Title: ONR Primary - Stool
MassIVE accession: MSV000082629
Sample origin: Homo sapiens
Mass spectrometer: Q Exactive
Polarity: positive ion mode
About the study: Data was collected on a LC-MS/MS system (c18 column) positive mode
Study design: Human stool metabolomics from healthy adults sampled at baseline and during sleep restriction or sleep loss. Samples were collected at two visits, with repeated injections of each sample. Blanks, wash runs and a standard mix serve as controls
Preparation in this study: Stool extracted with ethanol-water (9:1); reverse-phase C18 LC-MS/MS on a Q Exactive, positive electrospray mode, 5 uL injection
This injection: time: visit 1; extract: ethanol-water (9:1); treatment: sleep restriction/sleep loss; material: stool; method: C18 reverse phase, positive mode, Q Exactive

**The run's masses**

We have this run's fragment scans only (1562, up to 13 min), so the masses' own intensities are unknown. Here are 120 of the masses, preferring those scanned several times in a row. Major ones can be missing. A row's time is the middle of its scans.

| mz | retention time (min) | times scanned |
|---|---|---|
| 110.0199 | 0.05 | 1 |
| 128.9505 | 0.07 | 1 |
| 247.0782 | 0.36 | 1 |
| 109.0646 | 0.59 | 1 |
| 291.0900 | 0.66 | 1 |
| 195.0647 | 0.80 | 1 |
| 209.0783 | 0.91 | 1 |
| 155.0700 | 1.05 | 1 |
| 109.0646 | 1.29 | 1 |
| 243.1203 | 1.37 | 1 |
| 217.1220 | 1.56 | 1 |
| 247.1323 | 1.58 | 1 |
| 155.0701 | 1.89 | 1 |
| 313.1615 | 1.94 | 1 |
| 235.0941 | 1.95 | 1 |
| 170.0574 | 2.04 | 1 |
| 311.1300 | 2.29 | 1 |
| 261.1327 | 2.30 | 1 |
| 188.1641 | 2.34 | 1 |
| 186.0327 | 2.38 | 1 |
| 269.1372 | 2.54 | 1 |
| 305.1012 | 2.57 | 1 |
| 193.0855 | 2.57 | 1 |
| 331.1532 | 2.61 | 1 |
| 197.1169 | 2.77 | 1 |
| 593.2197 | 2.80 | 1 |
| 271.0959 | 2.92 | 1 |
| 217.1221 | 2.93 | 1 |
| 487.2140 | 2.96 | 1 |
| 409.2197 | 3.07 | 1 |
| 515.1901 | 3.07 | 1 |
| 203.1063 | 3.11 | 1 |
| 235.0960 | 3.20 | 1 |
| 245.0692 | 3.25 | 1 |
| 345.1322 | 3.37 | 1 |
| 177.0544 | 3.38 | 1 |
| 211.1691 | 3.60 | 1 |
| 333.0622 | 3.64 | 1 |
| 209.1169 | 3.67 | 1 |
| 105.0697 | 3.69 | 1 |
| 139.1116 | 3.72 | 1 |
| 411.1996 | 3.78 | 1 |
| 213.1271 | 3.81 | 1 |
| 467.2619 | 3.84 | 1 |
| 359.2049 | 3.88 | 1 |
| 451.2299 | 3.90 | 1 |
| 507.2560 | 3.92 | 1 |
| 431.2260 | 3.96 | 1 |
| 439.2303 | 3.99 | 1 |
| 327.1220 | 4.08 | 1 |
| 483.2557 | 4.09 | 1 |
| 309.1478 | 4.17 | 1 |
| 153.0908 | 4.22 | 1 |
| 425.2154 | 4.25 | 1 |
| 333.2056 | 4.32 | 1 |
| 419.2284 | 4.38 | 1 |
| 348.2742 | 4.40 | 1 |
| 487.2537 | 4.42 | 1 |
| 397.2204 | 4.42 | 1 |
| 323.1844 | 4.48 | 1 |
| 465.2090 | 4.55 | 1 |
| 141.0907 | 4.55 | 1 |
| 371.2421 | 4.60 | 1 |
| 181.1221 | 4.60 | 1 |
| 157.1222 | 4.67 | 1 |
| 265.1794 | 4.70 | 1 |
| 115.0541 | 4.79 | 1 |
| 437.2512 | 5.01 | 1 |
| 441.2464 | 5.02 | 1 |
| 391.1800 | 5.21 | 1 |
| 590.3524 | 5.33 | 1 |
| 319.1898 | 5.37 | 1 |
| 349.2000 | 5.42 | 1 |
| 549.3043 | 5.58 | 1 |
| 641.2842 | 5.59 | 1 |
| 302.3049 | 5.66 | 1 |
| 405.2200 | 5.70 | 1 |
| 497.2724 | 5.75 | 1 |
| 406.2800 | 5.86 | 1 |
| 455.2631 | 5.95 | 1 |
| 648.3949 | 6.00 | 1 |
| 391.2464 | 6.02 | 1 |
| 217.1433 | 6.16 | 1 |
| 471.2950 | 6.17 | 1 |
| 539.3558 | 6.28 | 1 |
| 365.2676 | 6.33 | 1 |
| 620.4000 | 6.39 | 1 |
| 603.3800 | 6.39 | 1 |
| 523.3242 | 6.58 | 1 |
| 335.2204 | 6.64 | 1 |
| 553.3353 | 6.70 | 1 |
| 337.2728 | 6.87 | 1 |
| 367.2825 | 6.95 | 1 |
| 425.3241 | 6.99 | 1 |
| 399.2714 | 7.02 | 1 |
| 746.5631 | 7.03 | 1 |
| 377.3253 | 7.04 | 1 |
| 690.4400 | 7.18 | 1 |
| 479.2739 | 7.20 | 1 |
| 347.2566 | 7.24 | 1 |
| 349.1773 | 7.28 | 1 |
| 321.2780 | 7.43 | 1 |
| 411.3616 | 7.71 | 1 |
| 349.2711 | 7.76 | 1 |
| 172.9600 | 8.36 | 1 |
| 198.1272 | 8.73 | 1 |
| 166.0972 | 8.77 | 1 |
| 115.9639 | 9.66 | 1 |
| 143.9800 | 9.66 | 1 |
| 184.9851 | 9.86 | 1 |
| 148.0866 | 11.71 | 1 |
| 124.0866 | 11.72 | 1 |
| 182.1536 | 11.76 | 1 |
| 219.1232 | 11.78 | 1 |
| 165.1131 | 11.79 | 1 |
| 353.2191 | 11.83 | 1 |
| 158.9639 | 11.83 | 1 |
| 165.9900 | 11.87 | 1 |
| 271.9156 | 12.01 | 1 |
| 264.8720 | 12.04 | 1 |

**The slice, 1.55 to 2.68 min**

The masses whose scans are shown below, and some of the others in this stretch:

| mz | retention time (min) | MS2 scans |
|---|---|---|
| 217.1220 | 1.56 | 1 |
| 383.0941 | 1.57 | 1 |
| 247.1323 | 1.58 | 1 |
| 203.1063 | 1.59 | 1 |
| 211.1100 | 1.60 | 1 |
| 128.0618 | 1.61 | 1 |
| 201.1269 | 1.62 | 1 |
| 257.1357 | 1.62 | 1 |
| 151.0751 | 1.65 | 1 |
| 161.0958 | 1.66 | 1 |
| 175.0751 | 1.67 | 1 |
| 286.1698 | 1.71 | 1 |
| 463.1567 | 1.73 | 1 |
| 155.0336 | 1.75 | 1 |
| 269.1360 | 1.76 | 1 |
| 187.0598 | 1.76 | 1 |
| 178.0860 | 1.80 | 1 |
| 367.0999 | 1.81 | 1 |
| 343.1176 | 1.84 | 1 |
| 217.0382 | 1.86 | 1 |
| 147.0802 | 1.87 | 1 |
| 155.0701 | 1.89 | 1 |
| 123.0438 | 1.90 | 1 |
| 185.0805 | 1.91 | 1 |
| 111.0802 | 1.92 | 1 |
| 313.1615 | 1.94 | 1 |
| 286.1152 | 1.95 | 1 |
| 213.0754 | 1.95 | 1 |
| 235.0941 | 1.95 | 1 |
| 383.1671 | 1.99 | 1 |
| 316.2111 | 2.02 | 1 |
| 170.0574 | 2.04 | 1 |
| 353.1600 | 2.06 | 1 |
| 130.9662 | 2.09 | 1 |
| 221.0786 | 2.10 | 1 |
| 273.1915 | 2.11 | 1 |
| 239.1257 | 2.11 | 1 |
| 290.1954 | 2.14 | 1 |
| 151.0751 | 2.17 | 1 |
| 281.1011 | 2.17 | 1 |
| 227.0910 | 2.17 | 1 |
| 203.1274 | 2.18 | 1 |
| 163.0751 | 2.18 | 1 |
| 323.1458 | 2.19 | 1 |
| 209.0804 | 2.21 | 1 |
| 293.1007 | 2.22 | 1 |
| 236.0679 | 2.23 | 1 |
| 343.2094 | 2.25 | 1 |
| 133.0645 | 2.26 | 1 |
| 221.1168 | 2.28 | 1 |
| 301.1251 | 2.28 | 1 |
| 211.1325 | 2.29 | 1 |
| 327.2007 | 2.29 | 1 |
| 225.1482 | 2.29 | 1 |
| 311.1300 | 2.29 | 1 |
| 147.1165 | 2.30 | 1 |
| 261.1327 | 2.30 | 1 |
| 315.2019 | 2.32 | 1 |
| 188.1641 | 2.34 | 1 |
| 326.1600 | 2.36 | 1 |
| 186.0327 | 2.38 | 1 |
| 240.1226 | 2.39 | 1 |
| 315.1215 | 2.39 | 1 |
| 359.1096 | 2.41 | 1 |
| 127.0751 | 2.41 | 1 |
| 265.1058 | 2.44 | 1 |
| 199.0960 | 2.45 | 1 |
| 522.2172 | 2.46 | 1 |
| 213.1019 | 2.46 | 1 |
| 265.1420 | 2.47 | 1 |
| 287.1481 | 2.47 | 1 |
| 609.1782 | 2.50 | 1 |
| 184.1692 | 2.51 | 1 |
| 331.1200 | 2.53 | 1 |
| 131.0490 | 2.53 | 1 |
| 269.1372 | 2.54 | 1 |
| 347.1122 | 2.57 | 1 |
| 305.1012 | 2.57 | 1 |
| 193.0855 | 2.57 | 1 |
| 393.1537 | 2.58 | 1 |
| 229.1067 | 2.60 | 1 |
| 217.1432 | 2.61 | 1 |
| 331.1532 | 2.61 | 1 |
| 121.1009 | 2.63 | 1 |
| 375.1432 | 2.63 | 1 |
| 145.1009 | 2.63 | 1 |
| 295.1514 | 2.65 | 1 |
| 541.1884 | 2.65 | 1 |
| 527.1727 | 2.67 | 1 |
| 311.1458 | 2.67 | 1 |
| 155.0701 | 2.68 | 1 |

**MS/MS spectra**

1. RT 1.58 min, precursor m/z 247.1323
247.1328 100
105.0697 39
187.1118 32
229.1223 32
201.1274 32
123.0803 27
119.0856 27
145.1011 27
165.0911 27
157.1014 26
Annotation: The ion is C15H19O3+.
Annotated peaks:
- 105.0697: C8H9+
- 119.0856: C9H11+
- 145.1011: C11H13+
- 157.1014: C12H13+ loss of C3H6O3
- 165.0911: C10H13O2+ loss of C5H6O
- 187.1118: C13H15O+ loss of C2H4O2
- 201.1274: C14H17O+ loss of CH2O2
- 229.1223: C15H17O2+ loss of H2O
- 247.1328: C15H19O3+ precursor

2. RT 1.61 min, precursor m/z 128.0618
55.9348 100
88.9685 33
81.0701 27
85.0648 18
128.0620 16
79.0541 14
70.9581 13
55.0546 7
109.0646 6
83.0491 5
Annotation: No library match. No confident formula.

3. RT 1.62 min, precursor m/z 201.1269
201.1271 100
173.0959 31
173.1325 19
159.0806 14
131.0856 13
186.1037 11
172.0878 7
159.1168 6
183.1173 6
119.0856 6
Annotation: The ion is C14H17O+.
Annotated peaks:
- 119.0856: C9H11+ loss of C5H6O
- 131.0856: C10H11+ loss of C4H6O
- 159.0806: C11H11O+ loss of C3H6
- 159.1168: C12H15+ loss of C2H2O
- 172.0878: C12H12O+•
- 173.0959: C12H13O+ loss of C2H4
- 173.1325: C13H17+ loss of CO
- 183.1173: C14H15+ loss of H2O
- 186.1037: C13H14O+•
- 201.1271: C14H17O+ precursor

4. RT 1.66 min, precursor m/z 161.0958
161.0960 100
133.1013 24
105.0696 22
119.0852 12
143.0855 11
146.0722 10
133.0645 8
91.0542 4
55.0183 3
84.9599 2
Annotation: The ion is C11H13O+.
Annotated peaks:
- 55.0183: C3H3O+
- 91.0542: C7H7+ loss of C4H6O
- 105.0696: C8H9+ loss of C3H4O
- 119.0852: C9H11+ loss of C2H2O
- 133.0645: C9H9O+ loss of C2H4
- 133.1013: C10H13+ loss of CO
- 143.0855: C11H11+ loss of H2O
- 146.0722: C10H10O+•
- 161.0960: C11H13O+ precursor

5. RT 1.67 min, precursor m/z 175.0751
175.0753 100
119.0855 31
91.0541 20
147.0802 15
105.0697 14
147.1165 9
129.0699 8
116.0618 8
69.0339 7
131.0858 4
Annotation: The ion is C11H11O2+. Likely class: Coumarins and derivatives.
Annotated peaks:
- 69.0339: C4H5O+
- 91.0541: C7H7+ loss of C4H4O2
- 105.0697: C8H9+ loss of C3H2O2
- 116.0618: C9H8+•
- 119.0855: C9H11+ loss of C2O2
- 129.0699: C10H9+ loss of CH2O2
- 131.0858: C10H11+ loss of CO2
- 147.0802: C10H11O+ loss of CO
- 175.0753: C11H11O2+ precursor

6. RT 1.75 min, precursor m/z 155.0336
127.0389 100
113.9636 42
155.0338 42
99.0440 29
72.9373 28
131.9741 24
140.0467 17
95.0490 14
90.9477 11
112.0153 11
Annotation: C7H7O4+; most likely C7H6O4 as [M+H]+. No structure assigned.
Annotated peaks:
- 99.0440: C5H7O2+ loss of C2O2
- 112.0153: C5H4O3+•
- 127.0389: C6H7O3+ loss of CO
- 155.0338: C7H7O4+ precursor

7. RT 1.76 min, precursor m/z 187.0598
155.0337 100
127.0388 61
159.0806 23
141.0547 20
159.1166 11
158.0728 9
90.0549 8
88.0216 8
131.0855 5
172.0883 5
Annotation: C8H11O5+; most likely C8H10O5 as [M+H]+. No structure assigned.
Annotated peaks:
- 127.0388: C6H7O3+ loss of C2H4O2
- 141.0547: C7H9O3+ loss of CH2O2
- 155.0337: C7H7O4+ loss of CH4O
Chance of each structure for C8H10O5 [M+H]+:
- dimethyl (2Z,4E)-2-hydroxyhexa-2,4-dienedioate, COC(=O)C=CC=C(O)C(=O)OC: 0.05
- 4R-Talactone B, COC(=O)CC1=C(O)C(=O)OC1C: 0.05
- other: 0.90

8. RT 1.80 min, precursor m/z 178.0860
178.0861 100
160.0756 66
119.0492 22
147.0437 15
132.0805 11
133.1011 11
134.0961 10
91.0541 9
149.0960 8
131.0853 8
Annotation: C10H12NO2+; most likely C10H11NO2 as [M+H]+. No structure assigned.
Annotated peaks:
- 91.0541: C7H7+ loss of C3H5NO2
- 119.0492: C8H7O+ loss of C2H5NO
- 132.0805: C9H10N+ loss of CH2O2
- 134.0961: C9H12N+ loss of CO2
- 147.0437: C9H7O2+ loss of CH5N
- 160.0756: C10H10NO+ loss of H2O
- 178.0861: C10H12NO2+ precursor
Chance of each structure for C10H11NO2 [M+H]+:
- CN1CC23CC1C=CC2=CC(=O)O3: 0.06
- 3-(methylaminomethyl)-3H-2-benzofuran-1-one, CNCC1OC(=O)c2ccccc21: 0.06
- other: 0.88

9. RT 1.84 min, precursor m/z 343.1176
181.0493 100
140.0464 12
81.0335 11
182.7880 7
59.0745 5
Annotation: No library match. Tentative formulas, best first: C19H19O6+, score 0.64. If right, neutral C19H18O6, [M+H]+. Under C19H19O6+: assigned product ions: 181.0493 C9H9O4+, 81.0335 C5H5O+.

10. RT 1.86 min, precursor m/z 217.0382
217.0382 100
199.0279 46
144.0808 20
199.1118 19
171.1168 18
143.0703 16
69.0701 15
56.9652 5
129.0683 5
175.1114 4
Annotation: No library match. No confident formula. Losses from the precursor: H2O to 199.0279. By mass alone: 69.0701 C5H9+.

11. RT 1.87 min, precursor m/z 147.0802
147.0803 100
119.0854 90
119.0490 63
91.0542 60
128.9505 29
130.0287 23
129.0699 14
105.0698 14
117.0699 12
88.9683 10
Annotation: The ion is C10H11O+. Likely class: Benzene and substituted derivatives.
Annotated peaks:
- 91.0542: C7H7+ loss of C3H4O
- 105.0698: C8H9+ loss of C2H2O
- 117.0699: C9H9+ loss of CH2O
- 119.0490: C8H7O+ loss of C2H4
- 119.0854: C9H11+ loss of CO
- 129.0699: C10H9+ loss of H2O
- 147.0803: C10H11O+ precursor

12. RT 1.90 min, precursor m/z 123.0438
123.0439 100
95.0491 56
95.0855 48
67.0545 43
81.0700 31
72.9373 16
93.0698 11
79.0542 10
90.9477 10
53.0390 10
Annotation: The ion is C7H7O2+. Possibly formed in the source.
Annotated peaks:
- 53.0390: C4H5+ loss of C3H2O2
- 67.0545: C5H7+ loss of C2O2
- 79.0542: C6H7+ loss of CO2
- 95.0491: C6H7O+ loss of CO
- 123.0439: C7H7O2+ precursor

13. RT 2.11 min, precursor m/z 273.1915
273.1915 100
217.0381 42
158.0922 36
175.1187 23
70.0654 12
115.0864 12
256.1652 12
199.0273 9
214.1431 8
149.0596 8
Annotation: C12H25N4O3+; most likely C12H24N4O3 as [M+H]+. No structure assigned.
Annotated peaks:
- 70.0654: C4H8N+
- 115.0864: C5H11N2O+
- 149.0596: C9H9O2+
- 158.0922: C6H12N3O2+
- 175.1187: C6H15N4O2+ loss of C6H10O
- 214.1431: C11H20NO3+ loss of CH5N3
- 256.1652: C12H22N3O3+ loss of NH3
- 273.1915: C12H25N4O3+ precursor

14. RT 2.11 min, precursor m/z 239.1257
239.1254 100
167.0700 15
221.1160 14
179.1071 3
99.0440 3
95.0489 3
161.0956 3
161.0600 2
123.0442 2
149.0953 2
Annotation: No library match. No confident formula. Losses from the precursor: H2O to 221.1160. By mass alone: 161.0956 C11H13O+, 99.0440 C5H7O2+, 95.0489 C6H7O+.

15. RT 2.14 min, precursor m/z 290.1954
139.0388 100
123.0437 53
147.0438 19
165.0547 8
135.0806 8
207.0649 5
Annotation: Tentative composition C14H28NO5+. This scan alone may not settle the call.
Annotated peaks:
- 123.0437: C7H7O2+
- 139.0388: C7H7O3+
- 147.0438: C9H7O2+

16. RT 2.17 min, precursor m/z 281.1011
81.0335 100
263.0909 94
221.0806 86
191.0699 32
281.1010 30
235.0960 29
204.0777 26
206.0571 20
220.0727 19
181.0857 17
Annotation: The ion is C14H17O6+.
Annotated peaks:
- 81.0335: C5H5O+
- 181.0857: C10H13O3+
- 191.0699: C11H11O3+ loss of C3H6O3
- 204.0777: C12H12O3+•
- 206.0571: C11H10O4+•
- 220.0727: C12H12O4+•
- 221.0806: C12H13O4+ loss of C2H4O2
- 235.0960: C13H15O4+ loss of CH2O2
- 263.0909: C14H15O5+ loss of H2O
- 281.1010: C14H17O6+ precursor

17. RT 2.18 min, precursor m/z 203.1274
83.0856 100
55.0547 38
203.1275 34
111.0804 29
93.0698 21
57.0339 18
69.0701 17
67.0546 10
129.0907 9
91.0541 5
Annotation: The ion is C10H19O4+.
Annotated peaks:
- 55.0547: C4H7+
- 57.0339: C3H5O+
- 67.0546: C5H7+
- 69.0701: C5H9+
- 83.0856: C6H11+
- 91.0541: C7H7+
- 93.0698: C7H9+
- 111.0804: C7H11O+ loss of C3H8O3
- 129.0907: C7H13O2+ loss of C3H6O2
- 203.1275: C10H19O4+ precursor
Chance of each structure:
- O=C(CCCCCCO)OCC(O)CO as [M+H-H2O]+ (in silico): 0.11
- 2,3-dihydroxypropyl hept-4-enoate, CCC=CCCC(=O)OCC(O)CO as [M+H]+: 0.04
- other: 0.85

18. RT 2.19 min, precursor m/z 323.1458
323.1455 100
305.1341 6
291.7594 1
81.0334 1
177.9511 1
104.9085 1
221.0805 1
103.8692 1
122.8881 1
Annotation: Tentative composition C15H24NaO6+.

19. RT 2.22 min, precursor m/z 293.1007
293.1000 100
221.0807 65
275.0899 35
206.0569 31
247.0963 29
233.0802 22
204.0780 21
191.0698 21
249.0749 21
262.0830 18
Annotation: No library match. No confident formula. Losses from the precursor: H2O to 275.0899, CH2O2 to 247.0963, C2H4O2 to 233.0802.

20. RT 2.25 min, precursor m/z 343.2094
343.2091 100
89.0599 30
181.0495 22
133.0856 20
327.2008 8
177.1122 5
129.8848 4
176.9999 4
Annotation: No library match. No confident formula. By mass alone: 133.0856 C6H13O3+, 89.0599 C4H9O2+.

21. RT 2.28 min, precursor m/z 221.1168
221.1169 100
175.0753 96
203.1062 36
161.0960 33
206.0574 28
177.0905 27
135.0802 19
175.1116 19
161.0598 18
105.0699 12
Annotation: The ion is C13H17O3+.
Annotated peaks:
- 105.0699: C8H9+
- 161.0598: C10H9O2+ loss of C3H8O
- 161.0960: C11H13O+ loss of C2H4O2
- 175.0753: C11H11O2+ loss of C2H6O
- 175.1116: C12H15O+ loss of CH2O2
- 177.0905: C11H13O2+ loss of C2H4O
- 203.1062: C13H15O2+ loss of H2O
- 221.1169: C13H17O3+ precursor

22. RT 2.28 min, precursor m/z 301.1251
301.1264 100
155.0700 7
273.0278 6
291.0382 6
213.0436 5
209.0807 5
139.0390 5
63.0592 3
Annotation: Tentative composition C12H22NaO7+. Another ion of the same compound would help confirm this.

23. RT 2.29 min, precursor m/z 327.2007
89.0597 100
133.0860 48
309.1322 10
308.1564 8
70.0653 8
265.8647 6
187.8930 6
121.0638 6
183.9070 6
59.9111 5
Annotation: Likely heptaethylene glycol, OCCOCCOCCOCCOCCOCCOCCO (C14H30O8, [M+H]+). Likely class: Organooxygen compounds. This scan alone may not settle the call.
Annotated peaks:
- 89.0597: C4H9O2+
- 121.0638: C8H9O+
- 133.0860: C6H13O3+
Chance of each structure for C14H30O8 [M+H]+:
- heptaethylene glycol, OCCOCCOCCOCCOCCOCCOCCO: 0.89
- other: 0.11

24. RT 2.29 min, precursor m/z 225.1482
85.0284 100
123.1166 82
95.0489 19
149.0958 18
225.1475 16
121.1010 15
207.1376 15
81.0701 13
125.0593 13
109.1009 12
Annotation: The ion is C13H21O3+.
Annotated peaks:
- 81.0701: C6H9+
- 85.0284: C4H5O2+
- 95.0489: C6H7O+
- 109.1009: C8H13+
- 123.1166: C9H15+
- 125.0593: C7H9O2+
- 149.0958: C10H13O+ loss of C3H8O2
- 207.1376: C13H19O2+ loss of H2O
- 225.1475: C13H21O3+ precursor

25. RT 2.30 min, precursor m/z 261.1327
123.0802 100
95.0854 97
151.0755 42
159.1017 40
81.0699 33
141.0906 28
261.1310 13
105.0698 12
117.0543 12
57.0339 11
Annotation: The ion is C12H21O6+.
Annotated peaks:
- 57.0339: C3H5O+
- 81.0699: C6H9+
- 95.0854: C7H11+
- 105.0698: C8H9+
- 117.0543: C5H9O3+
- 141.0906: C8H13O2+
- 151.0755: C9H11O2+
- 159.1017: C8H15O3+
- 261.1310: C12H21O6+ precursor

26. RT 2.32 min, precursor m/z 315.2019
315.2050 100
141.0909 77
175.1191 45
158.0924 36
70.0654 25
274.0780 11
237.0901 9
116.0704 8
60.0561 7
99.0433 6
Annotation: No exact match. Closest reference: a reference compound, CCCC=CC(=O)NC(CCCNC(=N)N)C(=O)O ([M+H]+ 271.1765), shifted by +44.0262 (+C2H4O). Likely C14H26N4O4, observed as [M+H]+. The scaffold is a hypothesis.
Annotated peaks:
- 70.0654: C4H8N+
- 116.0704: C5H10NO2+
- 141.0909: C8H13O2+
- 158.0924: C6H12N3O2+
- 175.1191: C6H15N4O2+
- 315.2050: C14H27N4O4+ precursor

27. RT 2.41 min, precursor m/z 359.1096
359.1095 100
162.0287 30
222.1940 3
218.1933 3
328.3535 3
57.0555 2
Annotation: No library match. Tentative formulas, best first: C17H20NaO7+, score 0.10.

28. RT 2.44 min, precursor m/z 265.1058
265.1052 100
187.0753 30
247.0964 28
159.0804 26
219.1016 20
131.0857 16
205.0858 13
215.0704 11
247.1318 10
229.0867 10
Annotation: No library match. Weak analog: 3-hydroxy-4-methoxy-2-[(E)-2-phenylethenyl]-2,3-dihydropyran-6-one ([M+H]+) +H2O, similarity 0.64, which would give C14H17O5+. Tentative formulas, best first: C14H17O5+, score 0.89. Under C14H17O5+: assigned product ions: 247.0964 C14H15O4+, 229.0867 C14H13O3+, 219.1016 C13H15O3+, 215.0704 C13H11O3+, 205.0858 C12H13O3+, 187.0753 C12H11O2+, 159.0804 C11H11O+, 131.0857 C10H11+. Losses from the precursor: H2O to 247.0964, CH2O2 to 219.1016, C2H4O2 to 205.0858.

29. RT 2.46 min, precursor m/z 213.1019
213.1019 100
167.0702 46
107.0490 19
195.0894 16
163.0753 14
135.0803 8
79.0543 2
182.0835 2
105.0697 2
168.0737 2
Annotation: Tentative composition C13H13N2O+.

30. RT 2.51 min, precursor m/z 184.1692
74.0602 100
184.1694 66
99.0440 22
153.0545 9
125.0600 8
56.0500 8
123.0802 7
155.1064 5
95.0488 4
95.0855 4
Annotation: C11H22NO+; most likely C11H21NO as [M+H]+. No structure assigned.
Annotated peaks:
- 56.0500: C3H6N+
- 74.0602: C3H8NO+
- 95.0488: C6H7O+
- 95.0855: C7H11+ loss of C4H11NO
- 184.1694: C11H22NO+ precursor

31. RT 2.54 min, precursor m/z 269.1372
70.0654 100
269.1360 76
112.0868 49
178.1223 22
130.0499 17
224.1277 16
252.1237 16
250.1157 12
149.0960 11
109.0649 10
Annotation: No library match. No confident formula. By mass alone: 149.0960 C10H13O+, 112.0868 C5H10N3+, 109.0649 C7H9O+, 70.0654 C4H8N+.

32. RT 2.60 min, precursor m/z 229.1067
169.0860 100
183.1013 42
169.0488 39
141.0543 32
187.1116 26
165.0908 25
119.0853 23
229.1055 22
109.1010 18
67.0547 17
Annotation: C11H17O5+; most likely C11H16O5 as [M+H]+. No structure assigned.
Annotated peaks:
- 67.0547: C5H7+
- 109.1010: C8H13+
- 119.0853: C9H11+
- 141.0543: C7H9O3+ loss of C4H8O2
- 165.0908: C10H13O2+ loss of CH2O2 + H2O
- 169.0488: C8H9O4+ loss of C3H8O
- 169.0860: C9H13O3+ loss of C2H4O2
- 183.1013: C10H15O3+ loss of CH2O2
- 229.1055: C11H17O5+ precursor

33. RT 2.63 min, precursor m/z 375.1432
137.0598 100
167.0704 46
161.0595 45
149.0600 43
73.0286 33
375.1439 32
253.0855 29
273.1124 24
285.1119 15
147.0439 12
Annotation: Tentatively COc1cc(C2Oc3c(OC)cc(C(=O)CCO)cc3C2CO)ccc1O or a related isomer (C20H22O7, [M+H]+).
Annotated peaks:
- 73.0286: C3H5O2+
- 137.0598: C8H9O2+
- 147.0439: C9H7O2+
- 149.0600: C9H9O2+
- 161.0595: C10H9O2+
- 167.0704: C9H11O3+
- 253.0855: C16H13O3+
- 273.1124: C16H17O4+
- 285.1119: C17H17O4+ loss of C3H6O3
- 375.1439: C20H23O7+ precursor
Chance of each structure:
- COc1cc(C2Oc3c(OC)cc(C(=O)CCO)cc3C2CO)ccc1O as [M+H]+: 0.38
- COc1cc(C(O)C(CO)Oc2ccc(C(=O)CCO)cc2OC)ccc1O as [M+H-H2O]+: 0.04
- other: 0.58

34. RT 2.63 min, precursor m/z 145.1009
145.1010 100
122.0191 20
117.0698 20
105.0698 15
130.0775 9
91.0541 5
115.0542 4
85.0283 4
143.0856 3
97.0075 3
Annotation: The ion is C11H13+.
Annotated peaks:
- 91.0541: C7H7+ loss of C4H6
- 105.0698: C8H9+ loss of C3H4
- 115.0542: C9H7+ loss of C2H6
- 117.0698: C9H9+ loss of C2H4
- 130.0775: C10H10+•
- 145.1010: C11H13+ precursor
Chance of each structure for C11H14O [M+H-H2O]+:
- 4-methyl-1,2,3,4-tetrahydronaphthalen-1-ol, CC1CCC(O)c2ccccc21: 0.04
- 1-methyl-3,4-dihydro-2H-naphthalen-1-ol, CC1(O)CCCc2ccccc21: 0.04
- 2,2-dimethyl-1,3-dihydroinden-1-ol, CC1(C)Cc2ccccc2C1O: 0.03
- other: 0.89

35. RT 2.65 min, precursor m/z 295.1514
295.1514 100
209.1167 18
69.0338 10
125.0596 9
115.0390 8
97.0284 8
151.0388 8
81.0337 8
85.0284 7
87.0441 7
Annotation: Tentative composition C14H24NaO5+. Another ion of the same compound would help confirm this.
Annotated peaks:
- 69.0338: C4H5O+
- 81.0337: C5H5O+
- 85.0284: C4H5O2+
- 87.0441: C4H7O2+
- 97.0284: C5H5O2+
- 115.0390: C5H7O3+
- 125.0596: C7H9O2+
- 151.0388: C8H7O3+
- 209.1167: C12H17O3+
- 295.1514: C14H24NaO5+ precursor

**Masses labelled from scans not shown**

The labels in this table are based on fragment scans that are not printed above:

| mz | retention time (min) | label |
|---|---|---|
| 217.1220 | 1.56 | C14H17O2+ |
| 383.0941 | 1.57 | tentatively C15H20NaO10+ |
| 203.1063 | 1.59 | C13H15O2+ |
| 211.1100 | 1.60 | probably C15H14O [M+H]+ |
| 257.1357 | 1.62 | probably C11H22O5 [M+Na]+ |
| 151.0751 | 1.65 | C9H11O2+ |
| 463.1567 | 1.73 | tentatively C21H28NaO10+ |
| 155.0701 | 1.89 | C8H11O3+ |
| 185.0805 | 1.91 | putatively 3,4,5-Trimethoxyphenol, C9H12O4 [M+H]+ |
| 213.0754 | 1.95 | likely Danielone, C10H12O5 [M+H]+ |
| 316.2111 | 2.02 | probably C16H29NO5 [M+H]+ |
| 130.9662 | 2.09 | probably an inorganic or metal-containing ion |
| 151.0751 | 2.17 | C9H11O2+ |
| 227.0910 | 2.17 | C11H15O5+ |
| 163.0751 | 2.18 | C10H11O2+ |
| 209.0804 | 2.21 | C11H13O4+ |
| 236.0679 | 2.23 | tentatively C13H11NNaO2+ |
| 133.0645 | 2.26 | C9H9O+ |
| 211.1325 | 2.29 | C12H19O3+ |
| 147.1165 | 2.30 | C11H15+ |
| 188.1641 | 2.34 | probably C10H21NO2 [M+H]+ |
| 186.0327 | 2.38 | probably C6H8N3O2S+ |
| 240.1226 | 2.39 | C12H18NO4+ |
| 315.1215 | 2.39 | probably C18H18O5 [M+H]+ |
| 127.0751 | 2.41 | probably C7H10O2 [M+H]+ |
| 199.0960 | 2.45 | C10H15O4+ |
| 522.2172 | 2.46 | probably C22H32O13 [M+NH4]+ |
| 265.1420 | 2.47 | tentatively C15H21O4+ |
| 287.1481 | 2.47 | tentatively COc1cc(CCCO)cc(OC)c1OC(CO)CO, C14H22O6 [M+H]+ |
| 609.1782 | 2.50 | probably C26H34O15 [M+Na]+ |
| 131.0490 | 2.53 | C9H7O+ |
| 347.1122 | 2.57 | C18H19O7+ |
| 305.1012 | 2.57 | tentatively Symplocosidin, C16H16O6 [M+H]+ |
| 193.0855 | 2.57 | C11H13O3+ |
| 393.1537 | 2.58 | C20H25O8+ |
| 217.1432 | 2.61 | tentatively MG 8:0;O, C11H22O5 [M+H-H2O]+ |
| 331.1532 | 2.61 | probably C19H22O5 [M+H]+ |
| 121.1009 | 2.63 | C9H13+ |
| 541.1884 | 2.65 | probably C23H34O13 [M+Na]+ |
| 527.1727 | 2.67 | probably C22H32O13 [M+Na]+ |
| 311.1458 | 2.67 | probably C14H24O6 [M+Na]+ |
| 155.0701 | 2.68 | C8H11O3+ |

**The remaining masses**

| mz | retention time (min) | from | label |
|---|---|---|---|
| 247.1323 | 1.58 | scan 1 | C15H19O3+ |
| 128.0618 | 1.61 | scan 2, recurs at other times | unassigned (perhaps background, or a peak's tail) |
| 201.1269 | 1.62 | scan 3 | C14H17O+ |
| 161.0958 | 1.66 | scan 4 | C11H13O+ |
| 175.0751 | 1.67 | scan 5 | C11H11O2+ |
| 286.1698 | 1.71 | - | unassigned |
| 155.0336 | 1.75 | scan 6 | probably C7H6O4 [M+H]+ |
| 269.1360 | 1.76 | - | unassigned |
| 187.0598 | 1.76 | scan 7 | probably C8H10O5 [M+H]+ |
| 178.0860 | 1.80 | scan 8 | probably C10H11NO2 [M+H]+ |
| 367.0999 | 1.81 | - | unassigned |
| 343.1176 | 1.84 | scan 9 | unassigned |
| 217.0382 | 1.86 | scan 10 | unassigned |
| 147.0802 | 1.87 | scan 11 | C10H11O+ |
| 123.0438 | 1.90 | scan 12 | C7H7O2+ |
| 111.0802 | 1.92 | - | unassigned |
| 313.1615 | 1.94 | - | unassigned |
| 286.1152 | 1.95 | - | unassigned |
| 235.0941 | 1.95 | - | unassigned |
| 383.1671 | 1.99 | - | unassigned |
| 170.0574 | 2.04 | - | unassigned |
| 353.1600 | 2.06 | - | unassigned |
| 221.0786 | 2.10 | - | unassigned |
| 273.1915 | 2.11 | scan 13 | probably C12H24N4O3 [M+H]+ |
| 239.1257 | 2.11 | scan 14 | unassigned |
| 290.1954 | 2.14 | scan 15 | tentatively C14H28NO5+ |
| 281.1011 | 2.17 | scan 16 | C14H17O6+ |
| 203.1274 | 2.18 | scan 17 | C10H19O4+ |
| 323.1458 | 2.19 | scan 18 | tentatively C15H24NaO6+ |
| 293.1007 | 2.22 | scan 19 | unassigned |
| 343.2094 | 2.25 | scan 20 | unassigned |
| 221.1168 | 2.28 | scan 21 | C13H17O3+ |
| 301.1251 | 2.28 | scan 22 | tentatively C12H22NaO7+ |
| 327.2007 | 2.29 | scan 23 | likely heptaethylene glycol, C14H30O8 [M+H]+, usually a lab contaminant |
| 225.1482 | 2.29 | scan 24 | C13H21O3+ |
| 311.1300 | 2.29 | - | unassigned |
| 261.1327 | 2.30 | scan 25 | C12H21O6+ |
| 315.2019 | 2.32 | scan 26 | probably C14H26N4O4 [M+H]+ |
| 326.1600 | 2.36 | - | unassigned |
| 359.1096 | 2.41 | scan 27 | unassigned |
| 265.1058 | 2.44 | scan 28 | unassigned |
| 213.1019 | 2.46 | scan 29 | tentatively C13H13N2O+ |
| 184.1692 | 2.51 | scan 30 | probably C11H21NO [M+H]+ |
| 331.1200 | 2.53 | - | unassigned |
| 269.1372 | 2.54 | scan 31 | unassigned |
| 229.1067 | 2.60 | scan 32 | probably C11H16O5 [M+H]+ |
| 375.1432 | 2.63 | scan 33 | tentatively COc1cc(C2Oc3c(OC)cc(C(=O)CCO)cc3C2CO)ccc1O or an isomer, C20H22O7 [M+H]+ |
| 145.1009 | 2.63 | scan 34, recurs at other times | C11H13+ (perhaps background, or a peak's tail) |
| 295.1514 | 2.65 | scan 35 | tentatively C14H24NaO5+ |